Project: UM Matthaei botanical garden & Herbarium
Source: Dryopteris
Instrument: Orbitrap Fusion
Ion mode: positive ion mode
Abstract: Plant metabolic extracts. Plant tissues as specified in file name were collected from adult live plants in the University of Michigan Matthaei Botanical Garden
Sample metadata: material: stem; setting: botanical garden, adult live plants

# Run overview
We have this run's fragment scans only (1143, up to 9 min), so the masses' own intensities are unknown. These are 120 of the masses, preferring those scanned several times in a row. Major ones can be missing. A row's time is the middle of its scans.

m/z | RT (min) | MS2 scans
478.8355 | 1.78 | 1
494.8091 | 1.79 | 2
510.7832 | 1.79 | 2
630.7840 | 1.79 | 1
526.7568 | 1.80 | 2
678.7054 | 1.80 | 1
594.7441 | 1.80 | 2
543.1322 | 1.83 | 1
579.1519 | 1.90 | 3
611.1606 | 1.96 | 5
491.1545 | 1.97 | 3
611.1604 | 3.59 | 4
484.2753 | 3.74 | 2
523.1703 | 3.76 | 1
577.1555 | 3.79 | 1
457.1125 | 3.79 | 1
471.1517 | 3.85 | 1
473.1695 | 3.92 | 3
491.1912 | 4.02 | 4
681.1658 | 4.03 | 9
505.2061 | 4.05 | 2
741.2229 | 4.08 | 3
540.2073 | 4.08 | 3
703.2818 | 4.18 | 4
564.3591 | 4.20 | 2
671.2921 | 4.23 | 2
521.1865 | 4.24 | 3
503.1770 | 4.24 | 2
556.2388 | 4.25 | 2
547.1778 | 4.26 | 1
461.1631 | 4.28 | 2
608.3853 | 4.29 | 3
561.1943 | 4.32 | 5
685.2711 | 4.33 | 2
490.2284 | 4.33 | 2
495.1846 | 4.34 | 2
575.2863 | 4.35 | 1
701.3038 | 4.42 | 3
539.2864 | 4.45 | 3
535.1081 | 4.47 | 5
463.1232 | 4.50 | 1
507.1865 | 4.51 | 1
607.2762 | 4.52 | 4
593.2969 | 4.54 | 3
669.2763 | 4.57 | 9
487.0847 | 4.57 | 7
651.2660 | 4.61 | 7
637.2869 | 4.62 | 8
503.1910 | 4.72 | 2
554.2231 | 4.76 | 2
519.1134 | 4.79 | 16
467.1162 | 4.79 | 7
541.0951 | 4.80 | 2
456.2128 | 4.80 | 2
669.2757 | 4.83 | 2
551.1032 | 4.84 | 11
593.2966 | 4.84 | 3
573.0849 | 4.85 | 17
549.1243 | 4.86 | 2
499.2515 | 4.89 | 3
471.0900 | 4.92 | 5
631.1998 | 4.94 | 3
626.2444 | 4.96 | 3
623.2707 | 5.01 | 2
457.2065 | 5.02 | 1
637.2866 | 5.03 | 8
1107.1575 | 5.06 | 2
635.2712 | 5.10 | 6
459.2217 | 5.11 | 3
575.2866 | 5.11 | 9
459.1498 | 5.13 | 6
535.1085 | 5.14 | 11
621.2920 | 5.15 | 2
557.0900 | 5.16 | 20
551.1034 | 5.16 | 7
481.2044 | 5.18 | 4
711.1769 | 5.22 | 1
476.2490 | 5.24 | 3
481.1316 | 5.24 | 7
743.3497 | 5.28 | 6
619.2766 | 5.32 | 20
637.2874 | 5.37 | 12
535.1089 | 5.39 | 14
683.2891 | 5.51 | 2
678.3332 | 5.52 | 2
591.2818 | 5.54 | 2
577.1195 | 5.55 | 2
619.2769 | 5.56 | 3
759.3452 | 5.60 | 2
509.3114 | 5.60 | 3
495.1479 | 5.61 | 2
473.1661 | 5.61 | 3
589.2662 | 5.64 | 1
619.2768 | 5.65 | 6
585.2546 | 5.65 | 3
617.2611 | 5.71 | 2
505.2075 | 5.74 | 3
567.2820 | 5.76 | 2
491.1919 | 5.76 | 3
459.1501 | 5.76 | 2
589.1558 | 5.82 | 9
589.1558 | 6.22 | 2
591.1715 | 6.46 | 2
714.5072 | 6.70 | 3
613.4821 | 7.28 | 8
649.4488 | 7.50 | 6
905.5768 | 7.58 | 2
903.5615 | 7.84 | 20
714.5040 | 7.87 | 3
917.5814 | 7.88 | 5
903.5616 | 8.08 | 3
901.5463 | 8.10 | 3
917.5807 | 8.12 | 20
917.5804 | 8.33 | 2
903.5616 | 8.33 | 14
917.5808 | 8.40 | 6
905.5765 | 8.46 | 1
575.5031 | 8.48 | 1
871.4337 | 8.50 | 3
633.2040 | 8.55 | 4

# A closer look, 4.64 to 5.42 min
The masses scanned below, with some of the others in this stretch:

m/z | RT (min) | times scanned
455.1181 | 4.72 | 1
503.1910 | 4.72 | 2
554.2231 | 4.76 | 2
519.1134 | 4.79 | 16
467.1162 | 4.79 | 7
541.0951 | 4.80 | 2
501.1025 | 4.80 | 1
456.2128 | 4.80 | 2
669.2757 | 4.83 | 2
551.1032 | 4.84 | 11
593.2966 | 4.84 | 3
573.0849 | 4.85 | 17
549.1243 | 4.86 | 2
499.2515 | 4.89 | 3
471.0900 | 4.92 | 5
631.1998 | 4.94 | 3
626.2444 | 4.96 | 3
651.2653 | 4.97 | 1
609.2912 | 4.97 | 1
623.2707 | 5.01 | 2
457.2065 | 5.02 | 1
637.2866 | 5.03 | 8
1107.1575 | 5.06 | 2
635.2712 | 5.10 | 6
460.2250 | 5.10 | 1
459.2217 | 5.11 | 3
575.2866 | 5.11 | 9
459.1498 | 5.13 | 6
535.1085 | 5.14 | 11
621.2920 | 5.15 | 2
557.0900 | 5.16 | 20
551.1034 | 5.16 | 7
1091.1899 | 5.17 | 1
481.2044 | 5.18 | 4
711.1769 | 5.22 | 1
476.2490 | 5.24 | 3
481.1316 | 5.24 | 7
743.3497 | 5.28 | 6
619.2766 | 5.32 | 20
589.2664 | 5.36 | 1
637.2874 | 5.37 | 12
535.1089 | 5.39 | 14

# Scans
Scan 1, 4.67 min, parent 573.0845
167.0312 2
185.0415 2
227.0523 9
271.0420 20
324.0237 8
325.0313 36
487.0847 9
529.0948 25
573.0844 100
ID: Level 3: C24H22O15 | [M+Na]+ | Quercetin 3-O-malonylglucoside or isomer | O=C(O)CC(=O)OCC1OC(Oc2c(-c3ccc(O)c(O)c3)oc3cc(O)cc(O)c3c2=O)C(O)C(O)C1O.
Assigned peaks:
167.0312 = C6H8NaO4+
185.0415 = C6H10NaO5+
227.0523 = C8H12NaO6+
271.0420 = C9H12NaO8+
324.0237 = C15H9NaO7+•
325.0313 = C15H10NaO7+
487.0847 = C21H20NaO12+
529.0948 = C23H22NaO13+
573.0844 = precursor

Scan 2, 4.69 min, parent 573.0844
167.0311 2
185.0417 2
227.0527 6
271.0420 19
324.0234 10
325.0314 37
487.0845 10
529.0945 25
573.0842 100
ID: Level 3: C24H22O15 | [M+Na]+ | Quercetin 3-O-malonylglucoside or isomer | O=C(O)CC(=O)OCC1OC(Oc2c(-c3ccc(O)c(O)c3)oc3cc(O)cc(O)c3c2=O)C(O)C(O)C1O.
Assigned peaks:
167.0311 = C6H8NaO4+
185.0417 = C6H10NaO5+
227.0527 = C8H12NaO6+
271.0420 = C9H12NaO8+
324.0234 = C15H9NaO7+•
325.0314 = C15H10NaO7+
487.0845 = C21H20NaO12+
529.0945 = C23H22NaO13+
573.0842 = precursor

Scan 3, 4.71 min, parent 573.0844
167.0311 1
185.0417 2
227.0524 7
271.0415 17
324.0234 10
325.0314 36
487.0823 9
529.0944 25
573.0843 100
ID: [M+Na]+ of C24H22O15. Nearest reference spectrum Quercetin 3-O-malonylglucoside, O=C(O)CC(=O)OCC1OC(Oc2c(-c3ccc(O)c(O)c3)oc3cc(O)cc(O)c3c2=O)C(O)C(O)C1O; the fit is partial, so an isomer is as likely.
Assigned peaks:
167.0311 = C6H8NaO4+
185.0417 = C6H10NaO5+
227.0524 = C8H12NaO6+
271.0415 = C9H12NaO8+
324.0234 = C15H9NaO7+•
325.0314 = C15H10NaO7+
529.0944 = C23H22NaO13+
573.0843 = precursor

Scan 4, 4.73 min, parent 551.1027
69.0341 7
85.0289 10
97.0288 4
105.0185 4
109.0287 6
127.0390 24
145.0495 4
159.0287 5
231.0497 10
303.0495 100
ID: Comes out with scan 1, and together they fit one molecule, C24H22O15, as [M+Na]+ there and [M+H]+ here. Level 2: Quercetin 3-O-malonylglucoside | C24H22O15 | [M+H]+ | O=C(O)CC(=O)OCC1OC(Oc2c(-c3ccc(O)c(O)c3)oc3cc(O)cc(O)c3c2=O)C(O)C(O)C1O No standard was run, so an isomer is possible.
Assigned peaks:
69.0341 = C4H5O+
85.0289 = C4H5O2+
97.0288 = C5H5O2+
105.0185 = C3H5O4+
109.0287 = C6H5O2+
127.0390 = C6H7O3+
145.0495 = C6H9O4+
159.0287 = C6H7O5+
231.0497 = C9H11O7+
303.0495 = C15H11O7+

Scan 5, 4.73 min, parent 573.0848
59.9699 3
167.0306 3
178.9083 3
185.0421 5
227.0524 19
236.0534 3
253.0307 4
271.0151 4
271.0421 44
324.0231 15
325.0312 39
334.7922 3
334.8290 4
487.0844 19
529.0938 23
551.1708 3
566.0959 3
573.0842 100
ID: Appears at about the same time as scan 4, and the two masses fit one molecule, C24H22O15, as [M+H]+ there and [M+Na]+ here. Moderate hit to Quercetin 3-O-malonylglucoside, O=C(O)CC(=O)OCC1OC(Oc2c(-c3ccc(O)c(O)c3)oc3cc(O)cc(O)c3c2=O)C(O)C(O)C1O; C24H22O15 as [M+Na]+. The formula is firmer than the structure.
Assigned peaks:
185.0421 = C6H10NaO5+
227.0524 = C8H12NaO6+
271.0421 = C9H12NaO8+
324.0231 = C15H9NaO7+•
325.0312 = C15H10NaO7+
487.0844 = C21H20NaO12+
529.0938 = C23H22NaO13+
573.0842 = precursor

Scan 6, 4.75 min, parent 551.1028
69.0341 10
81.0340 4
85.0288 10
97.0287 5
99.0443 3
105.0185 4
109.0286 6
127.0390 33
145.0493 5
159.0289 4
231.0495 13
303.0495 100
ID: Appears at about the same time as scan 1, and the two masses fit one molecule, C24H22O15, as [M+Na]+ there and [M+H]+ here. [M+H]+ of Quercetin 3-O-malonylglucoside (C24H22O15); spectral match. C(=O)(CC(=O)O)OCC1OC(Oc2c(-c3ccc(O)c(O)c3)oc3cc(O)cc(O)c3c2=O)C(O)C(O)C1O Regioisomers cannot be ruled out by MS2.
Assigned peaks:
69.0341 = C4H5O+
81.0340 = C5H5O+
85.0288 = C4H5O2+
97.0287 = C5H5O2+
99.0443 = C5H7O2+
105.0185 = C3H5O4+
109.0286 = C6H5O2+
127.0390 = C6H7O3+
145.0493 = C6H9O4+
159.0289 = C6H7O5+
231.0495 = C9H11O7+
303.0495 = C15H11O7+

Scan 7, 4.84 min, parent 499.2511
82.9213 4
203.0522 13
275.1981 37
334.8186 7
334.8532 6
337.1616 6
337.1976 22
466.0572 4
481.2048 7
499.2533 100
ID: C23H40NaO10+; most likely C23H40O10 as [M+Na]+. No structure assigned.
Assigned peaks:
203.0522 = C6H12NaO6+
275.1981 = C16H28NaO2+
337.1616 = C16H26NaO6+
337.1976 = C17H30NaO5+
499.2533 = precursor

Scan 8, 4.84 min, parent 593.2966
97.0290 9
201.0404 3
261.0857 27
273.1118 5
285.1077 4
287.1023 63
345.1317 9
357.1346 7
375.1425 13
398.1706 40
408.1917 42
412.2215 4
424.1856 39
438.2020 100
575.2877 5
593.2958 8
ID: Ion formula probably C32H41N4O7+.
Assigned peaks:
97.0290 = C5H5O2+
261.0857 = C10H15NO7+•
273.1118 = C16H17O4+
287.1023 = C15H15N2O4+
398.1706 = C21H24N3O5+
408.1917 = C23H26N3O4+
424.1856 = C23H26N3O5+
438.2020 = C24H28N3O5+
575.2877 = C32H39N4O6+
593.2958 = precursor

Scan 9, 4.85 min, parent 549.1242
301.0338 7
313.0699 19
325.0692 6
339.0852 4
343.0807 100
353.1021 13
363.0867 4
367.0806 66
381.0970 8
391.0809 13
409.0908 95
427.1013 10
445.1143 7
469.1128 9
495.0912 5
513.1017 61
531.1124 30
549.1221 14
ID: C25H25O14+; most likely C25H24O14 as [M+H]+. No structure assigned.
Assigned peaks:
301.0338 = C15H9O7+
313.0699 = C17H13O6+
343.0807 = C18H15O7+
353.1021 = C20H17O6+
367.0806 = C20H15O7+
381.0970 = C21H17O7+
391.0809 = C22H15O7+
409.0908 = C22H17O8+
427.1013 = C22H19O9+
445.1143 = C22H21O10+
469.1128 = C24H21O10+
495.0912 = C25H19O11+
513.1017 = C25H21O12+
531.1124 = C25H23O13+
549.1221 = precursor
Possible structures for C25H24O14 [M+H]+ (probability):
COc1cc(-c2cc(=O)c3c(O)c(C4OC(COC(=O)CC(=O)O)C(O)C(O)C4O)c(O)cc3o2)ccc1O (in silico) (16%)
COc1ccc(-c2cc(=O)c3c(O)c(C4OC(COC(=O)CC(=O)O)C(O)C(O)C4O)c(O)cc3o2)cc1O (in silico) (3%)
none of these (81%)

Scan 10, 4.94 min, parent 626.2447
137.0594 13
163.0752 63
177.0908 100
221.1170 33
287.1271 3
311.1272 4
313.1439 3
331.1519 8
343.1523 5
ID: C29H40NO14+; most likely C29H36O14 as [M+NH4]+. No structure assigned.
Assigned peaks:
137.0594 = C8H9O2+
163.0752 = C10H11O2+
177.0908 = C11H13O2+
221.1170 = C13H17O3+
Possible structures for C29H36O14 [M+NH4]+ (probability):
COc1cc(C2Oc3c(OC)cc(CCCO)cc3C2COC2OC(COC(=O)CC(=O)O)C(O)C(O)C2O)ccc1O (in silico) (19%)
none of these (81%)

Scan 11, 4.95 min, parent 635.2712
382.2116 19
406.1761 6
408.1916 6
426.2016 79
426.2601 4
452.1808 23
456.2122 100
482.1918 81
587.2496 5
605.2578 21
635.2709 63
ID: Ion formula probably C33H39N4O9+.
Assigned peaks:
382.2116 = C22H28N3O3+
406.1761 = C23H24N3O4+
408.1916 = C23H26N3O4+
426.2016 = C23H28N3O5+
452.1808 = C24H26N3O6+
456.2122 = C24H30N3O6+
482.1918 = C25H28N3O7+
587.2496 = C32H35N4O7+
635.2709 = precursor

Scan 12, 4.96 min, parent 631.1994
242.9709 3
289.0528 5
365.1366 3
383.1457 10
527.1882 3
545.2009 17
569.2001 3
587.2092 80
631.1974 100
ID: Elutes with scan 10, and the two masses fit one molecule, C29H36O14, as [M+NH4]+ there and [M+Na]+ here. The ion is then C29H36NaO14+.
Assigned peaks:
289.0528 = C9H14NaO9+
383.1457 = C20H24NaO6+
527.1882 = C26H32NaO10+
545.2009 = C26H34NaO11+
569.2001 = C28H34NaO11+
587.2092 = C28H36NaO12+
631.1974 = precursor

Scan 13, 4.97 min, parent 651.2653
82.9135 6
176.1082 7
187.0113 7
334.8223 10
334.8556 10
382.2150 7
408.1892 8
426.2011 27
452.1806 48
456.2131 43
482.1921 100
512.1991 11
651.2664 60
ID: C33H39N4O10+; most likely C33H38N4O10 as [M+H]+. No structure assigned. A better scan would help confirm this.
Assigned peaks:
426.2011 = C23H28N3O5+
452.1806 = C24H26N3O6+
456.2131 = C24H30N3O6+
482.1921 = C25H28N3O7+
651.2664 = precursor

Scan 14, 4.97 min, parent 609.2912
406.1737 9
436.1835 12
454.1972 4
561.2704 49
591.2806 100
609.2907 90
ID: Neutral losses: H2O to 591.2806. Ranked ion formulas (unconfirmed): C32H41N4O8+ 0.19. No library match.

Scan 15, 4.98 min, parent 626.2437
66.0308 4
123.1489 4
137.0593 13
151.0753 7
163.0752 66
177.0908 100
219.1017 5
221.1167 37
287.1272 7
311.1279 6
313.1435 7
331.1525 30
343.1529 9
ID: C29H40NO14+; most likely C29H36O14 as [M+NH4]+. No structure assigned.
Assigned peaks:
137.0593 = C8H9O2+
151.0753 = C9H11O2+
163.0752 = C10H11O2+
177.0908 = C11H13O2+
219.1017 = C13H15O3+
221.1167 = C13H17O3+
287.1272 = C17H19O4+
311.1279 = C19H19O4+
313.1435 = C19H21O4+
343.1529 = C20H23O5+
Possible structures for C29H36O14 [M+NH4]+ (probability):
COc1cc(C2Oc3c(OC)cc(CCCO)cc3C2COC2OC(COC(=O)CC(=O)O)C(O)C(O)C2O)ccc1O (in silico) (19%)
none of these (81%)

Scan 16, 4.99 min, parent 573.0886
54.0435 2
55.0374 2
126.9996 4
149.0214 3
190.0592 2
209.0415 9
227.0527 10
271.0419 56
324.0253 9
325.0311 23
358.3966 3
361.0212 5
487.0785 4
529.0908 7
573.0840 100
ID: This mass peaks at the same time as that of scan 4, and the two masses fit one molecule, C24H22O15, as [M+H]+ there and [M+Na]+ here. [M+Na]+ of C24H22O15; a weak lead is Quercetin 3-O-malonylglucoside, O=C(O)CC(=O)OCC1OC(Oc2c(-c3ccc(O)c(O)c3)oc3cc(O)cc(O)c3c2=O)C(O)C(O)C1O or something close to it.
Assigned peaks:
126.9996 = C3H4NaO4+
149.0214 = C6H6NaO3+
209.0415 = C8H10NaO5+
227.0527 = C8H12NaO6+
271.0419 = C9H12NaO8+
325.0311 = C15H10NaO7+
573.0840 = precursor

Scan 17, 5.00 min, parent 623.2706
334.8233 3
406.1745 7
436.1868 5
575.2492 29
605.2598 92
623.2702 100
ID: C32H39N4O9+; most likely C32H38N4O9 as [M+H]+. No structure assigned. A better scan would help confirm this.
Assigned peaks:
436.1868 = C24H26N3O5+
575.2492 = C31H35N4O7+
605.2598 = C32H37N4O8+
623.2702 = precursor

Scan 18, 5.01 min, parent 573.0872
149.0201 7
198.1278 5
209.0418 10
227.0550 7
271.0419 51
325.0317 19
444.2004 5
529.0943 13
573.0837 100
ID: This mass peaks at the same time as that of scan 4, and the two masses fit one molecule, C24H22O15, as [M+H]+ there and [M+Na]+ here. [M+Na]+ of C24H22O15; a weak lead is Quercetin 3-O-malonylglucoside, O=C(O)CC(=O)OCC1OC(Oc2c(-c3ccc(O)c(O)c3)oc3cc(O)cc(O)c3c2=O)C(O)C(O)C1O or something close to it. Class: Flavonoids. A better scan would help confirm this.
Assigned peaks:
209.0418 = C8H10NaO5+
227.0550 = C10H11O6+
271.0419 = C9H12NaO8+
325.0317 = C15H10NaO7+
529.0943 = C23H22NaO13+
573.0837 = precursor

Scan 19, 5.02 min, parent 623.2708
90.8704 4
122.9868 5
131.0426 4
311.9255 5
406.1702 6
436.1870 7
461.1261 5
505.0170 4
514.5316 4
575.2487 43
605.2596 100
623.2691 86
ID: C32H39N4O9+; most likely C32H38N4O9 as [M+H]+. No structure assigned. A better scan would help confirm this.
Assigned peaks:
436.1870 = C24H26N3O5+
575.2487 = C31H35N4O7+
605.2596 = C32H37N4O8+
623.2691 = precursor

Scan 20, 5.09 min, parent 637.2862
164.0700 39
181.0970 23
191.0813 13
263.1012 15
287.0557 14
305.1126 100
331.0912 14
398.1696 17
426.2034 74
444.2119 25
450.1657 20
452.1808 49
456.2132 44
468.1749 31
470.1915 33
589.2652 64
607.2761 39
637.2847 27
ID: Ion formula probably C33H41N4O9+. A better scan would help confirm this.
Assigned peaks:
164.0700 = C9H10NO2+
181.0970 = C9H13N2O2+
191.0813 = C10H11N2O2+
305.1126 = C15H17N2O5+
331.0912 = C16H15N2O6+
398.1696 = C21H24N3O5+
426.2034 = C23H28N3O5+
444.2119 = C23H30N3O6+
450.1657 = C24H24N3O6+
452.1808 = C24H26N3O6+
456.2132 = C24H30N3O6+
468.1749 = C24H26N3O7+
470.1915 = C24H28N3O7+
589.2652 = C32H37N4O7+
607.2761 = C32H39N4O8+
637.2847 = precursor

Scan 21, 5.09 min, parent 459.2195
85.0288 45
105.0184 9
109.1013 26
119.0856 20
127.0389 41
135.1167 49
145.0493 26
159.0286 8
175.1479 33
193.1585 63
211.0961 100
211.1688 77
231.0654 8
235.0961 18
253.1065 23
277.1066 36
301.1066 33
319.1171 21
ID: C22H35O10+; most likely C22H34O10 as [M+H]+. No structure assigned.
Assigned peaks:
85.0288 = C4H5O2+
105.0184 = C3H5O4+
109.1013 = C8H13+
119.0856 = C9H11+
127.0389 = C6H7O3+
135.1167 = C10H15+
145.0493 = C6H9O4+
159.0286 = C6H7O5+
175.1479 = C13H19+
193.1585 = C13H21O+
211.0961 = C11H15O4+
211.1688 = C13H23O2+
231.0654 = C13H11O4+
235.0961 = C13H15O4+
253.1065 = C13H17O5+
Possible structures for C22H34O10 [M+H]+ (probability):
CC1=CC(=O)CC(C)(C)C1CCC(C)OC1OC(COC(=O)CC(=O)O)C(O)C(O)C1O (32%)
none of these (68%)

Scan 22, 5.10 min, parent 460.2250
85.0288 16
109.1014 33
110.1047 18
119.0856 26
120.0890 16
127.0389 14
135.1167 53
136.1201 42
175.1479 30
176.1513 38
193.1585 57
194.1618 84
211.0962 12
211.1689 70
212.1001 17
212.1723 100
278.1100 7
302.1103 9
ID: Ion formula probably C22H35O10+. What was isolated is the M+1 isotope of that ion.

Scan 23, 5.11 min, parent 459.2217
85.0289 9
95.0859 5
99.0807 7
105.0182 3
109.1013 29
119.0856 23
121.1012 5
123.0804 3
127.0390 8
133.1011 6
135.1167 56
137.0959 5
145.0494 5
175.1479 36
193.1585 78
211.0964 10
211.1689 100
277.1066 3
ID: [M+H]+ of C22H34O10; a weak lead is CC1=CC(=O)CC(C)(C)C1CCC(C)OC1OC(COC(=O)CC(=O)O)C(O)C(O)C1O or something close to it.
Assigned peaks:
85.0289 = C4H5O2+
95.0859 = C7H11+
99.0807 = C6H11O+
109.1013 = C8H13+
119.0856 = C9H11+
121.1012 = C9H13+
127.0390 = C6H7O3+
133.1011 = C10H13+
135.1167 = C10H15+
137.0959 = C9H13O+
145.0494 = C6H9O4+
175.1479 = C13H19+
193.1585 = C13H21O+
211.0964 = C11H15O4+
211.1689 = C13H23O2+

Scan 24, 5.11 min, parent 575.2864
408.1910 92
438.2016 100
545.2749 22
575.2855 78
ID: Ion formula probably C32H39N4O6+.
Assigned peaks:
408.1910 = C23H26N3O4+
438.2016 = C24H28N3O5+
545.2749 = C31H37N4O5+
575.2855 = precursor

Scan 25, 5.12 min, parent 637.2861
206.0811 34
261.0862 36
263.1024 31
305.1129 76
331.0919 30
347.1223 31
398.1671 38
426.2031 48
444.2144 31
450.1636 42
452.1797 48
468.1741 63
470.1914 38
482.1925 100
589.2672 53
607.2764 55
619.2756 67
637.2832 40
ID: Ion formula probably C33H41N4O9+. A better scan would help confirm this.
Assigned peaks:
206.0811 = C11H12NO3+
261.0862 = C13H13N2O4+
263.1024 = C13H15N2O4+
305.1129 = C15H17N2O5+
331.0919 = C16H15N2O6+
347.1223 = C17H19N2O6+
426.2031 = C23H28N3O5+
444.2144 = C23H30N3O6+
450.1636 = C21H26N2O9+•
452.1797 = C21H28N2O9+•
470.1914 = C24H28N3O7+
482.1925 = C25H28N3O7+
589.2672 = C32H37N4O7+
607.2764 = C32H39N4O8+
619.2756 = C33H39N4O8+
637.2832 = precursor

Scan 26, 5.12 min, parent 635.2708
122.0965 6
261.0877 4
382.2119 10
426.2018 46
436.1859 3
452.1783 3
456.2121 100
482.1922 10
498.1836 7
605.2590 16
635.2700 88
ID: Ion formula probably C33H39N4O9+. A better scan would help confirm this.
Assigned peaks:
122.0965 = C8H12N+
382.2119 = C22H28N3O3+
426.2018 = C23H28N3O5+
456.2121 = C24H30N3O6+
482.1922 = C25H28N3O7+
605.2590 = C32H37N4O8+
635.2700 = precursor

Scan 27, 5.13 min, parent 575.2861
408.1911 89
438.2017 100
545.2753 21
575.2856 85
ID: Ion formula probably C32H39N4O6+.
Assigned peaks:
408.1911 = C23H26N3O4+
438.2017 = C24H28N3O5+
545.2753 = C31H37N4O5+
575.2856 = precursor

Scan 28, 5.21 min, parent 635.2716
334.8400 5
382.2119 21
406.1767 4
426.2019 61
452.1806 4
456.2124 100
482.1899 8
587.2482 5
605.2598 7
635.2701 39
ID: Ion formula probably C33H39N4O9+. A better scan would help confirm this.
Assigned peaks:
382.2119 = C22H28N3O3+
426.2019 = C23H28N3O5+
452.1806 = C24H26N3O6+
456.2124 = C24H30N3O6+
587.2482 = C32H35N4O7+
605.2598 = C32H37N4O8+
635.2701 = precursor

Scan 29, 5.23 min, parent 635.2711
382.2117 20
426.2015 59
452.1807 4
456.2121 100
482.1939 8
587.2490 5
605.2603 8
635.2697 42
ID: Ion formula probably C33H39N4O9+. A better scan would help confirm this.
Assigned peaks:
382.2117 = C22H28N3O3+
426.2015 = C23H28N3O5+
452.1807 = C24H26N3O6+
456.2121 = C24H30N3O6+
482.1939 = C25H28N3O7+
587.2490 = C32H35N4O7+
605.2603 = C32H37N4O8+
635.2697 = precursor

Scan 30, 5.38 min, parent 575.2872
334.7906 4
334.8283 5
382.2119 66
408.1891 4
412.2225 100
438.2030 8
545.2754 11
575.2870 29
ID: Ion formula probably C31H43O10+. A better scan would help confirm this.

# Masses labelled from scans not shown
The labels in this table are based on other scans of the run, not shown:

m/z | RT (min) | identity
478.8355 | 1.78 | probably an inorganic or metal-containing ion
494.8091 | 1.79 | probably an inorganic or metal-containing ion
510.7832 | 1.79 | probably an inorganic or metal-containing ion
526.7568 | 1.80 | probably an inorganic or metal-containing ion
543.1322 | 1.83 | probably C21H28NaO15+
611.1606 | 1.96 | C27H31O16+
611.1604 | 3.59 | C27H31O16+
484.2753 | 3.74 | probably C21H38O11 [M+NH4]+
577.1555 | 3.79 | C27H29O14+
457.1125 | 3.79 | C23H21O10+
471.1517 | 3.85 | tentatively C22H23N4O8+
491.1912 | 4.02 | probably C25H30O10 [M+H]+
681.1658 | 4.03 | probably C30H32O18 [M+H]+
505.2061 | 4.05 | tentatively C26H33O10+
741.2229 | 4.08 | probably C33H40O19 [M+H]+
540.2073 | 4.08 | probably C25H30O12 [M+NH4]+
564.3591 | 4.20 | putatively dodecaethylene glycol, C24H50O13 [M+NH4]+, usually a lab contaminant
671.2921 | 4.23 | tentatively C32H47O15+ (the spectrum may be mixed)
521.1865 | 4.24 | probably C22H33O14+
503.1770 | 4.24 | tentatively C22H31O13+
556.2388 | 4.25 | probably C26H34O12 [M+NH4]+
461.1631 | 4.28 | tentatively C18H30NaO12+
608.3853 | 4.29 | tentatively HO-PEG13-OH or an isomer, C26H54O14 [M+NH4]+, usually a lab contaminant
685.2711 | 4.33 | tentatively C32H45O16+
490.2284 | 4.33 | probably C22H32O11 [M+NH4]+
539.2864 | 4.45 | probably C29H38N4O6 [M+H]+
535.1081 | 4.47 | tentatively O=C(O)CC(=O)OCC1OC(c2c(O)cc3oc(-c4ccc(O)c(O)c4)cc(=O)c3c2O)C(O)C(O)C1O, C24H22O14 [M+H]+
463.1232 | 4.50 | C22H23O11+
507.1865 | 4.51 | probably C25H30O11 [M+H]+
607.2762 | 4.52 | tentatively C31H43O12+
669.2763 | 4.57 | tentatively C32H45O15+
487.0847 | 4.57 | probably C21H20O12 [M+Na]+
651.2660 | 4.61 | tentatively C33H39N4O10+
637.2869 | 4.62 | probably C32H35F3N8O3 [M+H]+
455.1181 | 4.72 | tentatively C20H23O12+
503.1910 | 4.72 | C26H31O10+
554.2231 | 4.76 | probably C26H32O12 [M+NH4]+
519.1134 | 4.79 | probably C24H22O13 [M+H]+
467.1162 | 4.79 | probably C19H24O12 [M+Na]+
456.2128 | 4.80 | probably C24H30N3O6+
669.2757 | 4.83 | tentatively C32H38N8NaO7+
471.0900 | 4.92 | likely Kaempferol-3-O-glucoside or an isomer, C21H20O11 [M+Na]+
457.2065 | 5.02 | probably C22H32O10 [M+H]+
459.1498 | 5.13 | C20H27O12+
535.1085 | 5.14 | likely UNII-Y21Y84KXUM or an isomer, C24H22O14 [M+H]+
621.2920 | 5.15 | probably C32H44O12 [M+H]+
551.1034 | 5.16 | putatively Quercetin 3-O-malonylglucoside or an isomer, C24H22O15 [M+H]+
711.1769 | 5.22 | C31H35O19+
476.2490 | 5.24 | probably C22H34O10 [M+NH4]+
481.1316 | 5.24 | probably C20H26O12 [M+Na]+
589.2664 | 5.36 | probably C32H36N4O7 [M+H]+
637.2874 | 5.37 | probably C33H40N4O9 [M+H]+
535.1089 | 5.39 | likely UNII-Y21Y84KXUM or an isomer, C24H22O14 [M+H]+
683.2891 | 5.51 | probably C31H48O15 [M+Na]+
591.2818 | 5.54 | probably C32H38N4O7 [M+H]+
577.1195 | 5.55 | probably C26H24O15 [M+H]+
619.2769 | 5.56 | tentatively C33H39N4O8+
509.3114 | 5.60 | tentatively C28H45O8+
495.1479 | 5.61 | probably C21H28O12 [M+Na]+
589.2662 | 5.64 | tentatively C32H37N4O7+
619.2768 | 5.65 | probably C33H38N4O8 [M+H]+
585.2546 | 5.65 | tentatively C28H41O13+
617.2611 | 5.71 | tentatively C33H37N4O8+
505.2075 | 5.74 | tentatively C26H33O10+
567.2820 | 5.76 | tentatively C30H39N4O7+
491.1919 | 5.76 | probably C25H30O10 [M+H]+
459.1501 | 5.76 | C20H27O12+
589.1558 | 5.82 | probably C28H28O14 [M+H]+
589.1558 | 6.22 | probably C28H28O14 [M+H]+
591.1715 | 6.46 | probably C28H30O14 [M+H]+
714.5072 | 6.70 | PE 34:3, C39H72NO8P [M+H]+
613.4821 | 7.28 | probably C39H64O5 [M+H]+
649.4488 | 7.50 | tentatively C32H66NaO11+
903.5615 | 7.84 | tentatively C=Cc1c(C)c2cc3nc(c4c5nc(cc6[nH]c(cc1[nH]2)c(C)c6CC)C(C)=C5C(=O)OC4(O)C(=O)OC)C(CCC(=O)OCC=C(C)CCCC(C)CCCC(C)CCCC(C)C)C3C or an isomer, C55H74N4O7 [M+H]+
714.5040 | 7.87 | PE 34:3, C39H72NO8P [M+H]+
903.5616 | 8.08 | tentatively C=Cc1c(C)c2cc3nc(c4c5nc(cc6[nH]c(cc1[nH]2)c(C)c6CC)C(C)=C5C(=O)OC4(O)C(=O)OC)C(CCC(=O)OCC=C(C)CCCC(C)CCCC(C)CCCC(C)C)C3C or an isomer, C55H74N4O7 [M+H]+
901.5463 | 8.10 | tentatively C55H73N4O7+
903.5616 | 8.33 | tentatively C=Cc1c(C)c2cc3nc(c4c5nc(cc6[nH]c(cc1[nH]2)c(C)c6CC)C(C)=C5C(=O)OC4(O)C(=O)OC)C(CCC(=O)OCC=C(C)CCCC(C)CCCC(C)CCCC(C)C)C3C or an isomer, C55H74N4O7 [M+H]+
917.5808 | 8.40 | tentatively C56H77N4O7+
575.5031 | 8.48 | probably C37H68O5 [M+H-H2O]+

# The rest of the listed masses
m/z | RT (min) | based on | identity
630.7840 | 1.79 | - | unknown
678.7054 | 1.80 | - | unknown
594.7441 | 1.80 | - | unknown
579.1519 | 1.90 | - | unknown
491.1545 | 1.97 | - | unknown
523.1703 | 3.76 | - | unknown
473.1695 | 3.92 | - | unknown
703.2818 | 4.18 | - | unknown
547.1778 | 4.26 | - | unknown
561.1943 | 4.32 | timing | probably [M+Na]+ of the molecule that gives 556.2388 (C26H34O12)
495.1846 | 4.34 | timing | probably [M+Na]+ of the molecule that gives 490.2284 (C22H32O11)
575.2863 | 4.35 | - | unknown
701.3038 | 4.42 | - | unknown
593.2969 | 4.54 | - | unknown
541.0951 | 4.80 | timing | probably [M+Na]+ of the molecule that gives 519.1134 (C24H22O13)
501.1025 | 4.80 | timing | probably [M+H-H2O]+ of the molecule that gives 519.1134 (C24H22O13)
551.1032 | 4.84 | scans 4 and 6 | putatively Quercetin 3-O-malonylglucoside or an isomer, C24H22O15 [M+H]+
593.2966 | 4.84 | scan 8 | tentatively C32H41N4O7+
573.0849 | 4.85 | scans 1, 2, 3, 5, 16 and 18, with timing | probably [M+Na]+ of the molecule that gives 551.1032 (putatively Quercetin 3-O-malonylglucoside or an isomer)
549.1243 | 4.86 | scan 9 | probably C25H24O14 [M+H]+
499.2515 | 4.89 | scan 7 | probably C23H40O10 [M+Na]+
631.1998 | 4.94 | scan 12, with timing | probably [M+Na]+ of the molecule that gives 626.2444 (C29H36O14)
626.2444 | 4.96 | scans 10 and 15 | probably C29H36O14 [M+NH4]+
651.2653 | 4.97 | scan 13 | probably C33H38N4O10 [M+H]+
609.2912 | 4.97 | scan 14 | unknown
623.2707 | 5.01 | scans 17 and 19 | probably C32H38N4O9 [M+H]+
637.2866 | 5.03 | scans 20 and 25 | tentatively C33H41N4O9+
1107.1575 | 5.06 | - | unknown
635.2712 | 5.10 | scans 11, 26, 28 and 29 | tentatively C33H39N4O9+
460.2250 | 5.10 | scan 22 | perhaps an isotope peak of C22H35O10+
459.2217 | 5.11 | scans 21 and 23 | tentatively CC1=CC(=O)CC(C)(C)C1CCC(C)OC1OC(COC(=O)CC(=O)O)C(O)C(O)C1O or an isomer, C22H34O10 [M+H]+
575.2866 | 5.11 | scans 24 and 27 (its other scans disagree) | tentatively C32H39N4O6+
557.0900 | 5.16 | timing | probably [M+Na]+ of the molecule that gives 535.1085 (likely UNII-Y21Y84KXUM or an isomer)
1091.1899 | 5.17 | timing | probably [2M+Na]+ of the molecule that gives 535.1085 (likely UNII-Y21Y84KXUM or an isomer)
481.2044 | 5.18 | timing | probably [M+Na]+ of the molecule that gives 459.2217 (C22H34O10)
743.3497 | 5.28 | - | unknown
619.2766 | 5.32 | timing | probably [M+H-H2O]+ of the molecule that gives 637.2874 (C33H40N4O9)
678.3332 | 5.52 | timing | probably [M+NH4]+ of the molecule that gives 683.2891 (C31H48O15)
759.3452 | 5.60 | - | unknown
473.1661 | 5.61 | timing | probably [M+H]+ of the molecule that gives 495.1479 (C21H28O12)
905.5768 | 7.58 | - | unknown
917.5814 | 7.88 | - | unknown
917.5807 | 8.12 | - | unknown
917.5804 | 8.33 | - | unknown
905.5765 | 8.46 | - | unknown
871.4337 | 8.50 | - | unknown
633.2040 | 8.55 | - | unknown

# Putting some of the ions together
- At 4.25 min, 2 masses probably come from one molecule, C26H34O12: 556.2388 [M+NH4]+ and 561.1943 [M+Na]+.
- At 4.33 min, 2 masses probably come from one molecule, C22H32O11: 490.2284 [M+NH4]+ and 495.1846 [M+Na]+.
- At 4.79 min, 3 masses probably come from one molecule, C24H22O13: 519.1134 [M+H]+, 541.0951 [M+Na]+ and 501.1025 [M+H-H2O]+.
- At 4.84 min, 2 masses probably come from one molecule, putatively Quercetin 3-O-malonylglucoside or an isomer (C24H22O15): 551.1032 [M+H]+ and 573.0849 [M+Na]+.
- At 4.96 min, 2 masses probably come from one molecule, C29H36O14: 626.2444 [M+NH4]+ and 631.1998 [M+Na]+.
- At 5.11 min, 2 masses probably come from one molecule, tentatively CC1=CC(=O)CC(C)(C)C1CCC(C)OC1OC(COC(=O)CC(=O)O)C(O)C(O)C1O or an isomer (C22H34O10): 459.2217 [M+H]+ and 481.2044 [M+Na]+.
- At 5.14 min, 3 masses probably come from one molecule, likely UNII-Y21Y84KXUM or an isomer (C24H22O14): 535.1085 [M+H]+, 557.0900 [M+Na]+ and 1091.1899 [2M+Na]+.
- At 5.37 min, 2 masses probably come from one molecule, C33H40N4O9: 637.2874 [M+H]+ and 619.2766 [M+H-H2O]+.
- At 5.51 min, 2 masses probably come from one molecule, C31H48O15: 683.2891 [M+Na]+ and 678.3332 [M+NH4]+.
- At 5.61 min, 2 masses probably come from one molecule, C21H28O12: 495.1479 [M+Na]+ and 473.1661 [M+H]+.